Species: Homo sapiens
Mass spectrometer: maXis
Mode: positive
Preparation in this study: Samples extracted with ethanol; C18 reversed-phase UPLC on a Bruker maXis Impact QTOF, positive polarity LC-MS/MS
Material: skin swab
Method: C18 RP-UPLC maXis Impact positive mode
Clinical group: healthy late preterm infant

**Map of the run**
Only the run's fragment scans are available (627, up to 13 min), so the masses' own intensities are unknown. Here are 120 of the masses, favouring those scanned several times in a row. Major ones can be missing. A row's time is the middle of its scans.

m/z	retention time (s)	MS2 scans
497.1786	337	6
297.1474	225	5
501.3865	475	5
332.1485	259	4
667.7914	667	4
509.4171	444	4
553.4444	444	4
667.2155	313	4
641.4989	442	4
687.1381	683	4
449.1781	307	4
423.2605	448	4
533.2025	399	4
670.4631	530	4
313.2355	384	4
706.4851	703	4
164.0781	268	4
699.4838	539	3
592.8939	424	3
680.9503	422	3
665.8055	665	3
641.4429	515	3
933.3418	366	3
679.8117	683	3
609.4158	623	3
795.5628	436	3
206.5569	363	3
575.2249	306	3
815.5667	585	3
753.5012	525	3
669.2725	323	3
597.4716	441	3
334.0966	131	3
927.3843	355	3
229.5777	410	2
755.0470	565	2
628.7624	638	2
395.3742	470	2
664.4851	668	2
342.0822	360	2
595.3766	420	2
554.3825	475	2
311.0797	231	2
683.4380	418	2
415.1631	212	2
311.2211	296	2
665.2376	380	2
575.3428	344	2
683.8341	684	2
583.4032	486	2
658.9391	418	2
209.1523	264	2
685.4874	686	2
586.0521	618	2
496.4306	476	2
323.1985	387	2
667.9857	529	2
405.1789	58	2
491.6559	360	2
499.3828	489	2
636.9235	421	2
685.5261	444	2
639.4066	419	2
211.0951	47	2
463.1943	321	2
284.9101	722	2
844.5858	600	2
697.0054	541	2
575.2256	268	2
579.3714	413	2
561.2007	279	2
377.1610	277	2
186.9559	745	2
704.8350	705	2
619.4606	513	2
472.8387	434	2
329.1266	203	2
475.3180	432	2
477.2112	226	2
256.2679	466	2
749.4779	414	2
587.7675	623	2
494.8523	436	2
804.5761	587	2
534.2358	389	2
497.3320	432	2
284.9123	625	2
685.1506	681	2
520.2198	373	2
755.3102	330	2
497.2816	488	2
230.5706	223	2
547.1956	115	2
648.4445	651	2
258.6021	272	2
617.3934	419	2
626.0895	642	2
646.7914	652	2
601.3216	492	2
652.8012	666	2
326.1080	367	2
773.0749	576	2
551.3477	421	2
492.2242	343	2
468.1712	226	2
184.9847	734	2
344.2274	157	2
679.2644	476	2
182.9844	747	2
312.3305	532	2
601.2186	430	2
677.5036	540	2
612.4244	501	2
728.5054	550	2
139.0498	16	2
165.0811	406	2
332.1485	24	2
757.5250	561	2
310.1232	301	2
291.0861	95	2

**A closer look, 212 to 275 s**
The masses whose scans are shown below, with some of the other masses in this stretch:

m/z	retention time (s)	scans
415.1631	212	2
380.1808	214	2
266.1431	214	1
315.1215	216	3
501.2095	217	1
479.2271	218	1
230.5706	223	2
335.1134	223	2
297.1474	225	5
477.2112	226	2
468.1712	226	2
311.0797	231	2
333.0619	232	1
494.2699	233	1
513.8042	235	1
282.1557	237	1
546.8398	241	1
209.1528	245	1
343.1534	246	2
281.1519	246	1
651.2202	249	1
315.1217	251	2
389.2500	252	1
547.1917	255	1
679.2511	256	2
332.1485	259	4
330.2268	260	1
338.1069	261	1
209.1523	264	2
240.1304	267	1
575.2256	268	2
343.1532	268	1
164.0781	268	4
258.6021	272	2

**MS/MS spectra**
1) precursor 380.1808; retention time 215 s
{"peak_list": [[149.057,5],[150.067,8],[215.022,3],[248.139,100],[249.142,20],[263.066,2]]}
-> [M+H]+ of C18H25N3O6, probably CCCCCC(=O)Cc1cnc2ccn(C3OC(CO)C(O)C3O)c(=O)n12. Likely class: Pyrimidine nucleosides.
Candidates for C18H25N3O6 [M+H]+, with the chance of each:
  CCCCCC(=O)Cc1cnc2ccn(C3OC(CO)C(O)C3O)c(=O)n12: 76%
  not listed: 24%
Fragment ions:
  149.057 C4H9N2O4+
  150.067 C7H8N3O+
  248.139 C13H18N3O2+ (*n1ccc2ncc(CC(=O)CCCCC)n2c1=O)

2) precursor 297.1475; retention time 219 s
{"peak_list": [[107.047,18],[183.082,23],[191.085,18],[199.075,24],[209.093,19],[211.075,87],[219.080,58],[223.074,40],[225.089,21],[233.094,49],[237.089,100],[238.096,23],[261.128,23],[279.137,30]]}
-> Likely formula C19H20O3 ([M+H]+, ion C19H21O3+). A better scan would help confirm this.
Candidates for C19H20O3 [M+H]+, with the chance of each:
  acerogenin C, O=C1CCCCc2ccc(O)c(c2)Oc2ccc(cc2)CC1: 7%
  Acerogenin L, O=C1CCCCc2ccc(cc2)Oc2cc(ccc2O)CC1: 6%
  not listed: 87%
Fragment ions:
  183.082 C13H11O+ loss of C6H10O2
  191.085 C15H11+ loss of C4H10O3
  199.075 C13H11O2+ loss of C6H10O
  211.075 C14H11O2+ loss of C5H10O
  219.080 C16H11O+
  223.074 C15H11O2+ loss of C4H10O
  225.089 C15H13O2+ loss of C4H8O
  233.094 C17H13O+
  237.089 C16H13O2+ loss of C3H8O
  261.128 C19H17O+ loss of 2 H2O
  279.137 C19H19O2+ loss of H2O

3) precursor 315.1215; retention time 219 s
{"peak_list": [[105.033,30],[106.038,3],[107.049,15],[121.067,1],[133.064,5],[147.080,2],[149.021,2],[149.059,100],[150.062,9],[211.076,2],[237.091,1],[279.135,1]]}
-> [M+H]+ of C18H18O5, probably Diethylene glycol dibenzoate, O=C(OCCOCCOC(=O)c1ccccc1)c1ccccc1. A better scan would help confirm this.
Candidates for C18H18O5 [M+H]+, with the chance of each:
  Diethylene glycol dibenzoate, O=C(OCCOCCOC(=O)c1ccccc1)c1ccccc1: 84%
  not listed: 16%
Fragment ions:
  105.033 C7H5O+ benzoyl
  107.049 C7H7O+ (*C(=O)c1ccccc1)
  133.064 C9H9O+ loss of C9H10O4
  149.059 C9H9O2+ (*CCOC(=O)c1ccccc1)

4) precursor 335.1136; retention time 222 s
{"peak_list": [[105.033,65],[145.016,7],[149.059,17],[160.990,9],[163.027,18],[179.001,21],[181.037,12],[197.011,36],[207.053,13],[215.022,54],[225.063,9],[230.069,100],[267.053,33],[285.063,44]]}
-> Reads as metal adduct ion.

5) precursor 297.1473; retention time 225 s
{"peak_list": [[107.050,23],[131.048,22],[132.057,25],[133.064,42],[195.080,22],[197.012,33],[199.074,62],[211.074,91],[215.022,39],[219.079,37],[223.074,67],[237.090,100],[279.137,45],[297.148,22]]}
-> Likely formula C19H20O3 ([M+H]+, ion C19H21O3+).
Fragment ions:
  107.050 C7H7O+ loss of C12H14O2
  131.048 C9H7O+ loss of C10H14O2
  133.064 C9H9O+ loss of C10H12O2
  195.080 C14H11O+ loss of C5H10O2
  199.074 C13H11O2+ loss of C6H10O
  211.074 C14H11O2+ loss of C5H10O
  219.079 C16H11O+
  223.074 C15H11O2+ loss of C4H10O
  237.090 C16H13O2+ loss of C3H8O
  279.137 C19H19O2+ loss of H2O
  297.148 precursor

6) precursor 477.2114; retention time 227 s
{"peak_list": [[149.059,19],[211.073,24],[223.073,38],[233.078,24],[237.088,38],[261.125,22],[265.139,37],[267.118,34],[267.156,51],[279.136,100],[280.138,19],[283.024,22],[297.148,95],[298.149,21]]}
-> The ion is C25H33O9+. A better scan would help confirm this. Some main peaks are unassigned, so the spectrum may be mixed.

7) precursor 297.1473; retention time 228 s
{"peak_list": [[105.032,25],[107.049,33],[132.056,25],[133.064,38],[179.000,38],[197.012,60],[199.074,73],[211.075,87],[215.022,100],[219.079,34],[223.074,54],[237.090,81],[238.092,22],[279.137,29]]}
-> Likely formula C19H20O3 ([M+H]+, ion C19H21O3+).
Candidates, with the chance of each:
  acerogenin E, O=C1CCCCc2ccc(O)c(c2)-c2cc(ccc2O)CC1 as [M+H]+: 9%
  Oc1ccc2cc1-c1cc(ccc1O)CCC(O)CC(O)CC2 as [M+H-H2O]+: 4%
  not listed: 87%
Fragment ions:
  107.049 C7H7O+ loss of C12H14O2
  133.064 C9H9O+ loss of C10H12O2
  199.074 C13H11O2+ loss of C6H10O
  211.075 C14H11O2+ loss of C5H10O
  219.079 C16H11O+
  223.074 C15H11O2+ loss of C4H10O
  237.090 C16H13O2+ loss of C3H8O
  279.137 C19H19O2+ loss of H2O

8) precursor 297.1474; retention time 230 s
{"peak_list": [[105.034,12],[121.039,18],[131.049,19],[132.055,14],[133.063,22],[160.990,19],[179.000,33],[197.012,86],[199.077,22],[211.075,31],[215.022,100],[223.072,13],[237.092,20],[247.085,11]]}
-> Likely formula C19H20O3 ([M+H]+, ion C19H21O3+). Some main peaks are unassigned, so the spectrum may be mixed.

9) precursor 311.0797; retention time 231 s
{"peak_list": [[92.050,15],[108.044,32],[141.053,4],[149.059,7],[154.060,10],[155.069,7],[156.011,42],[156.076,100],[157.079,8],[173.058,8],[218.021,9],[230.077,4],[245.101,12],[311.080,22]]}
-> [M+H]+ of C12H14N4O4S, probably Sulfadimethoxine, COc1cc(NS(=O)(=O)c2ccc(N)cc2)nc(OC)n1. Likely class: Benzene and substituted derivatives.
Candidates for C12H14N4O4S [M+H]+, with the chance of each:
  Sulfadimethoxine, COc1cc(NS(=O)(=O)c2ccc(N)cc2)nc(OC)n1: 79%
  sulphamoprine, COc1cc(OC)nc(NS(=O)(=O)c2ccc(N)cc2)n1: 9%
  Sulfadoxine, COc1ncnc(NS(=O)(=O)c2ccc(N)cc2)c1OC: 5%
  not listed: 7%
Fragment ions:
  92.050 C6H6N+ (*c1ccc(N)cc1)
  108.044 C6H6NO+
  149.059 C9H9O2+ loss of C3H6N4O2S
  154.060 C6H8N3O2+ (*Nc1cc(OC)nc(OC)n1)
  156.011 C6H6NO2S+ (*S(=O)(=O)c1ccc(N)cc1)
  156.076 C6H10N3O2+ (*Nc1cc(OC)nc(OC)n1)
  245.101 C12H13N4O2+ loss of H2O2S
  311.080 precursor

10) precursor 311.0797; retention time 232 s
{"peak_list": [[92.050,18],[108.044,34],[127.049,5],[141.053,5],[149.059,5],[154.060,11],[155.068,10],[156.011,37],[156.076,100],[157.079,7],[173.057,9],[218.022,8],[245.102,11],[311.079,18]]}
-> [M+H]+ of C12H14N4O4S, probably Sulfadimethoxine, COc1cc(NS(=O)(=O)c2ccc(N)cc2)nc(OC)n1. Likely class: Benzene and substituted derivatives.
Candidates for C12H14N4O4S [M+H]+, with the chance of each:
  Sulfadimethoxine, COc1cc(NS(=O)(=O)c2ccc(N)cc2)nc(OC)n1: 79%
  sulphamoprine, COc1cc(OC)nc(NS(=O)(=O)c2ccc(N)cc2)n1: 9%
  Sulfadoxine, COc1ncnc(NS(=O)(=O)c2ccc(N)cc2)c1OC: 5%
  not listed: 7%
Fragment ions:
  92.050 C6H6N+ (*c1ccc(N)cc1)
  108.044 C6H6NO+
  127.049 C5H7N2O2+ loss of C7H8N2O2S
  149.059 C9H9O2+ loss of C3H6N4O2S
  154.060 C6H8N3O2+ (*Nc1cc(OC)nc(OC)n1)
  156.011 C6H6NO2S+ (*S(=O)(=O)c1ccc(N)cc1)
  156.076 C6H10N3O2+ (*Nc1cc(OC)nc(OC)n1)
  173.057 C6H9N2O4+ loss of C6H6N2S
  245.102 C12H13N4O2+ loss of H2O2S
  311.079 precursor

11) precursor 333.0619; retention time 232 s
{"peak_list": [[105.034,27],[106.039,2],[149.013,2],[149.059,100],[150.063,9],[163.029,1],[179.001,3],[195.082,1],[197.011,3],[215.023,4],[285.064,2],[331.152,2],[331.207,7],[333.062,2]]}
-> Elutes with scan 9, and the two masses fit one molecule, C12H14N4O4S, as [M+H]+ there and [M+Na]+ here. [M+Na]+ of C12H14N4O4S, probably Sulfadimethoxine, COc1cc(NS(=O)(=O)c2ccc(N)cc2)nc(OC)n1. Likely class: Benzene and substituted derivatives. Another ion of the same compound would help confirm this.
Fragment ions:
  105.034 C7H5O+
  333.062 precursor

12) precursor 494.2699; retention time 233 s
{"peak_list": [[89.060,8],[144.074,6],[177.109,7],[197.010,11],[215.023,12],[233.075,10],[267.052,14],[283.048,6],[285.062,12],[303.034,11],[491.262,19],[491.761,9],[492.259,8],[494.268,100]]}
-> Tentative composition C24H41NNaO8+. Another ion of the same compound would help confirm this.

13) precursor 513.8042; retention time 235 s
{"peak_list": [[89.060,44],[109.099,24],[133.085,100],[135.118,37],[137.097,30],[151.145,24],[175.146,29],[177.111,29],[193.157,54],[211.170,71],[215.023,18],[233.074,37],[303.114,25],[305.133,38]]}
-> Low-mass fragments fit 135.118 C10H15+, 89.060 C4H9O2+.

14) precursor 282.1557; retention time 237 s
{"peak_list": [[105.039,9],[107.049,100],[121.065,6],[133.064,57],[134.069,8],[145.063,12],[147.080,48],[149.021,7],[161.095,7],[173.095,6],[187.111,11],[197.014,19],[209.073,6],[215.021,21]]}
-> Tentative composition C19H21O2+. The selected precursor is its M+1 isotope peak.

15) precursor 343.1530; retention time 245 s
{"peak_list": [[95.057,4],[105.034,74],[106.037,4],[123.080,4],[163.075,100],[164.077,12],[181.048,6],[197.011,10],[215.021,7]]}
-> [M+H]+ of C20H22O5; best candidate, uncertain: Di(propylene glycol) dibenzoate, CC(COCC(C)OC(=O)c1ccccc1)OC(=O)c1ccccc1. Likely class: Benzene and substituted derivatives.
Candidates for C20H22O5 [M+H]+, with the chance of each:
  Di(propylene glycol) dibenzoate, CC(COCC(C)OC(=O)c1ccccc1)OC(=O)c1ccccc1: 60%
  2-(2-benzoyloxypropoxy)propyl benzoate, CC(COC(=O)c1ccccc1)OCC(C)OC(=O)c1ccccc1: 11%
  3-(3-benzoyloxypropoxy)propyl benzoate, O=C(OCCCOCCCOC(=O)c1ccccc1)c1ccccc1: 10%
  2-(1-benzoyloxypropan-2-yloxy)propyl benzoate, CC(COC(=O)c1ccccc1)OC(C)COC(=O)c1ccccc1: 9%
  not listed: 10%
Fragment ions:
  105.034 C7H5O+
  123.080 C8H11O+
  163.075 C10H11O2+ loss of C10H12O3
  181.048 C9H9O4+ loss of C11H14O

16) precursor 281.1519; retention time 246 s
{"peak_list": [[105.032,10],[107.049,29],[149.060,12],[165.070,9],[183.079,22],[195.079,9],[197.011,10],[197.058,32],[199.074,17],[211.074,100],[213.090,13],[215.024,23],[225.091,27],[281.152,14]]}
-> Likely formula C19H20O2 ([M+H]+, ion C19H21O2+).
Fragment ions:
  105.032 C7H5O+ loss of C12H16O
  107.049 C7H7O+ loss of C12H14O
  149.060 C9H9O2+ loss of C10H12
  165.070 C13H9+ loss of C6H12O2
  183.079 C13H11O+ loss of C6H10O
  195.079 C14H11O+ loss of C5H10O
  197.058 C13H9O2+ loss of C6H12
  199.074 C13H11O2+ loss of C6H10
  211.074 C14H11O2+ loss of C5H10
  213.090 C14H13O2+ loss of C5H8
  225.091 C15H13O2+ loss of C4H8
  281.152 precursor

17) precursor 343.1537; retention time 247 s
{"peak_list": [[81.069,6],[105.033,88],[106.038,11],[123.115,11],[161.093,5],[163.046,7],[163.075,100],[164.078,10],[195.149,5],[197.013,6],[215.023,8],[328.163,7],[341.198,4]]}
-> [M+H]+ of C20H22O5; best candidate, uncertain: Di(propylene glycol) dibenzoate, CC(COCC(C)OC(=O)c1ccccc1)OC(=O)c1ccccc1. Likely class: Benzene and substituted derivatives.
Candidates for C20H22O5 [M+H]+, with the chance of each:
  Di(propylene glycol) dibenzoate, CC(COCC(C)OC(=O)c1ccccc1)OC(=O)c1ccccc1: 59%
  2-(2-benzoyloxypropoxy)propyl benzoate, CC(COC(=O)c1ccccc1)OCC(C)OC(=O)c1ccccc1: 11%
  3-(3-benzoyloxypropoxy)propyl benzoate, O=C(OCCCOCCCOC(=O)c1ccccc1)c1ccccc1: 10%
  2-(1-benzoyloxypropan-2-yloxy)propyl benzoate, CC(COC(=O)c1ccccc1)OC(C)COC(=O)c1ccccc1: 9%
  not listed: 11%
Fragment ions:
  81.069 C6H9+
  105.033 C7H5O+
  123.115 C9H15+
  163.075 C10H11O2+ loss of C10H12O3

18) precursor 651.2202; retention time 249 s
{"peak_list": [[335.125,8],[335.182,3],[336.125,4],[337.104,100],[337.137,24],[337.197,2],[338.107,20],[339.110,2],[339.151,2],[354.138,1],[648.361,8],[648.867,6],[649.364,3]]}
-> Tentative composition C36H36NaO10+.

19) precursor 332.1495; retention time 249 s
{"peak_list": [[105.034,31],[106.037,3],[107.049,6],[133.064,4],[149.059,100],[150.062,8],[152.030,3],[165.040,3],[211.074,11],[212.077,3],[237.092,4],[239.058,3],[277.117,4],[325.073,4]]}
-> Likely Diethylene glycol dibenzoate, O=C(OCCOCCOC(=O)c1ccccc1)c1ccccc1 or a close isomer (C18H18O5, [M+NH4]+). Likely class: Benzene and substituted derivatives.
Candidates for C18H18O5 [M+NH4]+, with the chance of each:
  Diethylene glycol dibenzoate, O=C(OCCOCCOC(=O)c1ccccc1)c1ccccc1: 44%
  not listed: 56%
Fragment ions:
  105.034 C7H5O+
  107.049 C7H7O+
  133.064 C9H9O+ loss of C9H13NO4
  149.059 C9H9O2+ loss of C9H13NO3
  211.074 C14H11O2+ loss of C4H11NO3

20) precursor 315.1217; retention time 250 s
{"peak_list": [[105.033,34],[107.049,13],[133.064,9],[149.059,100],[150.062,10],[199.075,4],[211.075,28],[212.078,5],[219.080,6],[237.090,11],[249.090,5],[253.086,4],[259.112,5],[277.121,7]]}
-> [M+H]+ of C18H18O5; best candidate, uncertain: Diethylene glycol dibenzoate, O=C(OCCOCCOC(=O)c1ccccc1)c1ccccc1.
Candidates for C18H18O5 [M+H]+, with the chance of each:
  Diethylene glycol dibenzoate, O=C(OCCOCCOC(=O)c1ccccc1)c1ccccc1: 52%
  not listed: 48%
Fragment ions:
  105.033 C7H5O+
  107.049 C7H7O+
  133.064 C9H9O+ loss of C9H10O4
  149.059 C9H9O2+ loss of C9H10O3
  199.075 C13H11O2+ loss of C5H8O3
  211.075 C14H11O2+ loss of C4H8O3
  219.080 C16H11O+
  237.090 C16H13O2+ loss of C2H6O3
  249.090 C17H13O2+
  253.086 C16H13O3+ loss of C2H6O2

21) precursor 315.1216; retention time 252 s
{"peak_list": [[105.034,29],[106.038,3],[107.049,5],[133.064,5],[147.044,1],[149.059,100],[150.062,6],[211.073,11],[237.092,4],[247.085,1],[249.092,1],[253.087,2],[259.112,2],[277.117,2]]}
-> [M+H]+ of C18H18O5, probably Diethylene glycol dibenzoate, O=C(OCCOCCOC(=O)c1ccccc1)c1ccccc1. A better scan would help confirm this.
Candidates for C18H18O5 [M+H]+, with the chance of each:
  Diethylene glycol dibenzoate, O=C(OCCOCCOC(=O)c1ccccc1)c1ccccc1: 73%
  not listed: 27%
Fragment ions:
  105.034 C7H5O+ benzoyl
  107.049 C7H7O+ (*C(=O)c1ccccc1)
  133.064 C9H9O+ loss of C9H10O4
  149.059 C9H9O2+ (*CCOC(=O)c1ccccc1)
  237.092 C16H13O2+ loss of C2H6O3

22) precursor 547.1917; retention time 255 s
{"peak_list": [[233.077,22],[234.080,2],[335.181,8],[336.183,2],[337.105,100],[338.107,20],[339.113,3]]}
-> Formula candidates: C26H31N2O11+ 0.09.

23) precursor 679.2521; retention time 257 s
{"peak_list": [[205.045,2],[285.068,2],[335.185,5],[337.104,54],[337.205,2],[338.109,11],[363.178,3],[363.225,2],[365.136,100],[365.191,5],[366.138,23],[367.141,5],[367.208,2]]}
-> Formula candidates: C33H44O13P+ 0.18.

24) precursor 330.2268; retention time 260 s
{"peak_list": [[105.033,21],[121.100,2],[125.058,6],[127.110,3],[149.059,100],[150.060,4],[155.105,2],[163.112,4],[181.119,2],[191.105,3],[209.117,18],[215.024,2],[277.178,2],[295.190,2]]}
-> Likely formula C17H28O5 ([M+NH4]+, ion C17H32NO5+). A better scan would help confirm this.
Fragment ions:
  105.033 C7H5O+
  149.059 C9H9O2+

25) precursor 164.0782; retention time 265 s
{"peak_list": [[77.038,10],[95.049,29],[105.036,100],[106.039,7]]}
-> The ion is C10H11O2+. The selected precursor is its M+1 isotope peak.

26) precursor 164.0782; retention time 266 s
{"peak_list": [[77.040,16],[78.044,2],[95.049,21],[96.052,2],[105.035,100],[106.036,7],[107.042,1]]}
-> The ion is C10H11O2+. The selected precursor is its M+1 isotope peak.

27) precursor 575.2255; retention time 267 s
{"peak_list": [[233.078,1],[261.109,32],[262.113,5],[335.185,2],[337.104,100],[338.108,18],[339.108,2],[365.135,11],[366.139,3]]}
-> Tentative composition C31H36NaO9+.
Fragment ions:
  261.109 C13H18NaO4+

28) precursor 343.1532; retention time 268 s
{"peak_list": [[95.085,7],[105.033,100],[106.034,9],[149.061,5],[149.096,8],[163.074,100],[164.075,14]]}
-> [M+H]+ of C20H22O5; best candidate, uncertain: Di(propylene glycol) dibenzoate, CC(COCC(C)OC(=O)c1ccccc1)OC(=O)c1ccccc1. Likely class: Benzene and substituted derivatives.
Candidates for C20H22O5 [M+H]+, with the chance of each:
  Di(propylene glycol) dibenzoate, CC(COCC(C)OC(=O)c1ccccc1)OC(=O)c1ccccc1: 60%
  2-(2-benzoyloxypropoxy)propyl benzoate, CC(COC(=O)c1ccccc1)OCC(C)OC(=O)c1ccccc1: 11%
  3-(3-benzoyloxypropoxy)propyl benzoate, O=C(OCCCOCCCOC(=O)c1ccccc1)c1ccccc1: 10%
  2-(1-benzoyloxypropan-2-yloxy)propyl benzoate, CC(COC(=O)c1ccccc1)OC(C)COC(=O)c1ccccc1: 9%
  not listed: 10%
Fragment ions:
  95.085 C7H11+
  105.033 C7H5O+
  149.061 C9H9O2+ loss of C11H14O3
  149.096 C10H13O+ loss of C10H10O4
  163.074 C10H11O2+ loss of C10H12O3

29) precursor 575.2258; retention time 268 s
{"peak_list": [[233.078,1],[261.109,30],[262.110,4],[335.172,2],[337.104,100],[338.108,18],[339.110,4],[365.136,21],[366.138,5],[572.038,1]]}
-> Tentative composition C31H36NaO9+.
Fragment ions:
  261.109 C13H18NaO4+

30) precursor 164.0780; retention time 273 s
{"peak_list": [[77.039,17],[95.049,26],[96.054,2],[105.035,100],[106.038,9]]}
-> The ion is C10H11O2+. The selected precursor is its M+1 isotope peak.

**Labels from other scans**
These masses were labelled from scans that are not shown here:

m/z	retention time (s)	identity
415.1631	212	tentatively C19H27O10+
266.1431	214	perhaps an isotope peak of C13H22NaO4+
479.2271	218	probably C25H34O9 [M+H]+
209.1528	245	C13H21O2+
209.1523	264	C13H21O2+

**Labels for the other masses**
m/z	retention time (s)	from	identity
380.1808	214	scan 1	likely CCCCCC(=O)Cc1cnc2ccn(C3OC(CO)C(O)C3O)c(=O)n12, C18H25N3O6 [M+H]+
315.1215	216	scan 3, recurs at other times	likely Diethylene glycol dibenzoate, C18H18O5 [M+H]+, usually a lab contaminant (perhaps background, or a peak's tail)
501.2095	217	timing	probably [M+Na]+ of the molecule that gives 479.2271 (C25H34O9)
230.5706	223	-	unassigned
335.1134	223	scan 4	probably a metal adduct ion
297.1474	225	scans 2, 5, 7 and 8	probably C19H20O3 [M+H]+
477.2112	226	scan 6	probably C25H33O9+ (the spectrum may be mixed)
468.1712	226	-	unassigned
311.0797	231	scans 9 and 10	likely Sulfadimethoxine, C12H14N4O4S [M+H]+, often an added standard
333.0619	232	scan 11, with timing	probably [M+Na]+ of the molecule that gives 311.0797 (likely Sulfadimethoxine), often an added standard
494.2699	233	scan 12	tentatively C24H41NNaO8+
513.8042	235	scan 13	unassigned
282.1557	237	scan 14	perhaps an isotope peak of C19H21O2+
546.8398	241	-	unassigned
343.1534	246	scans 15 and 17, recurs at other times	tentatively Di(propylene glycol) dibenzoate, C20H22O5 [M+H]+, usually a lab contaminant (perhaps background, or a peak's tail)
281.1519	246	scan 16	probably C19H20O2 [M+H]+
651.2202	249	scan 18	tentatively C36H36NaO10+
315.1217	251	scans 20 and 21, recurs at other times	likely Diethylene glycol dibenzoate, C18H18O5 [M+H]+, usually a lab contaminant (perhaps background, or a peak's tail)
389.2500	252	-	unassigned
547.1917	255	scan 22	unassigned
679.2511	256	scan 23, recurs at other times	unassigned (perhaps background, or a peak's tail)
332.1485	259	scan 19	likely Diethylene glycol dibenzoate or an isomer, C18H18O5 [M+NH4]+, usually a lab contaminant
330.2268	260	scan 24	probably C17H28O5 [M+NH4]+
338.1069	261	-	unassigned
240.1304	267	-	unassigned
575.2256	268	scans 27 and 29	tentatively C31H36NaO9+
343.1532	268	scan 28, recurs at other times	tentatively Di(propylene glycol) dibenzoate, C20H22O5 [M+H]+, usually a lab contaminant (perhaps background, or a peak's tail)
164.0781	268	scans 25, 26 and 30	perhaps an isotope peak of C10H11O2+
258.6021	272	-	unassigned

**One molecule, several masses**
- At 218 s, 2 masses probably come from one molecule, C25H34O9: 479.2271 [M+H]+ and 501.2095 [M+Na]+.
- At 231 s, 2 masses probably come from one molecule, likely Sulfadimethoxine (C12H14N4O4S), often an added standard: 311.0797 [M+H]+ and 333.0619 [M+Na]+.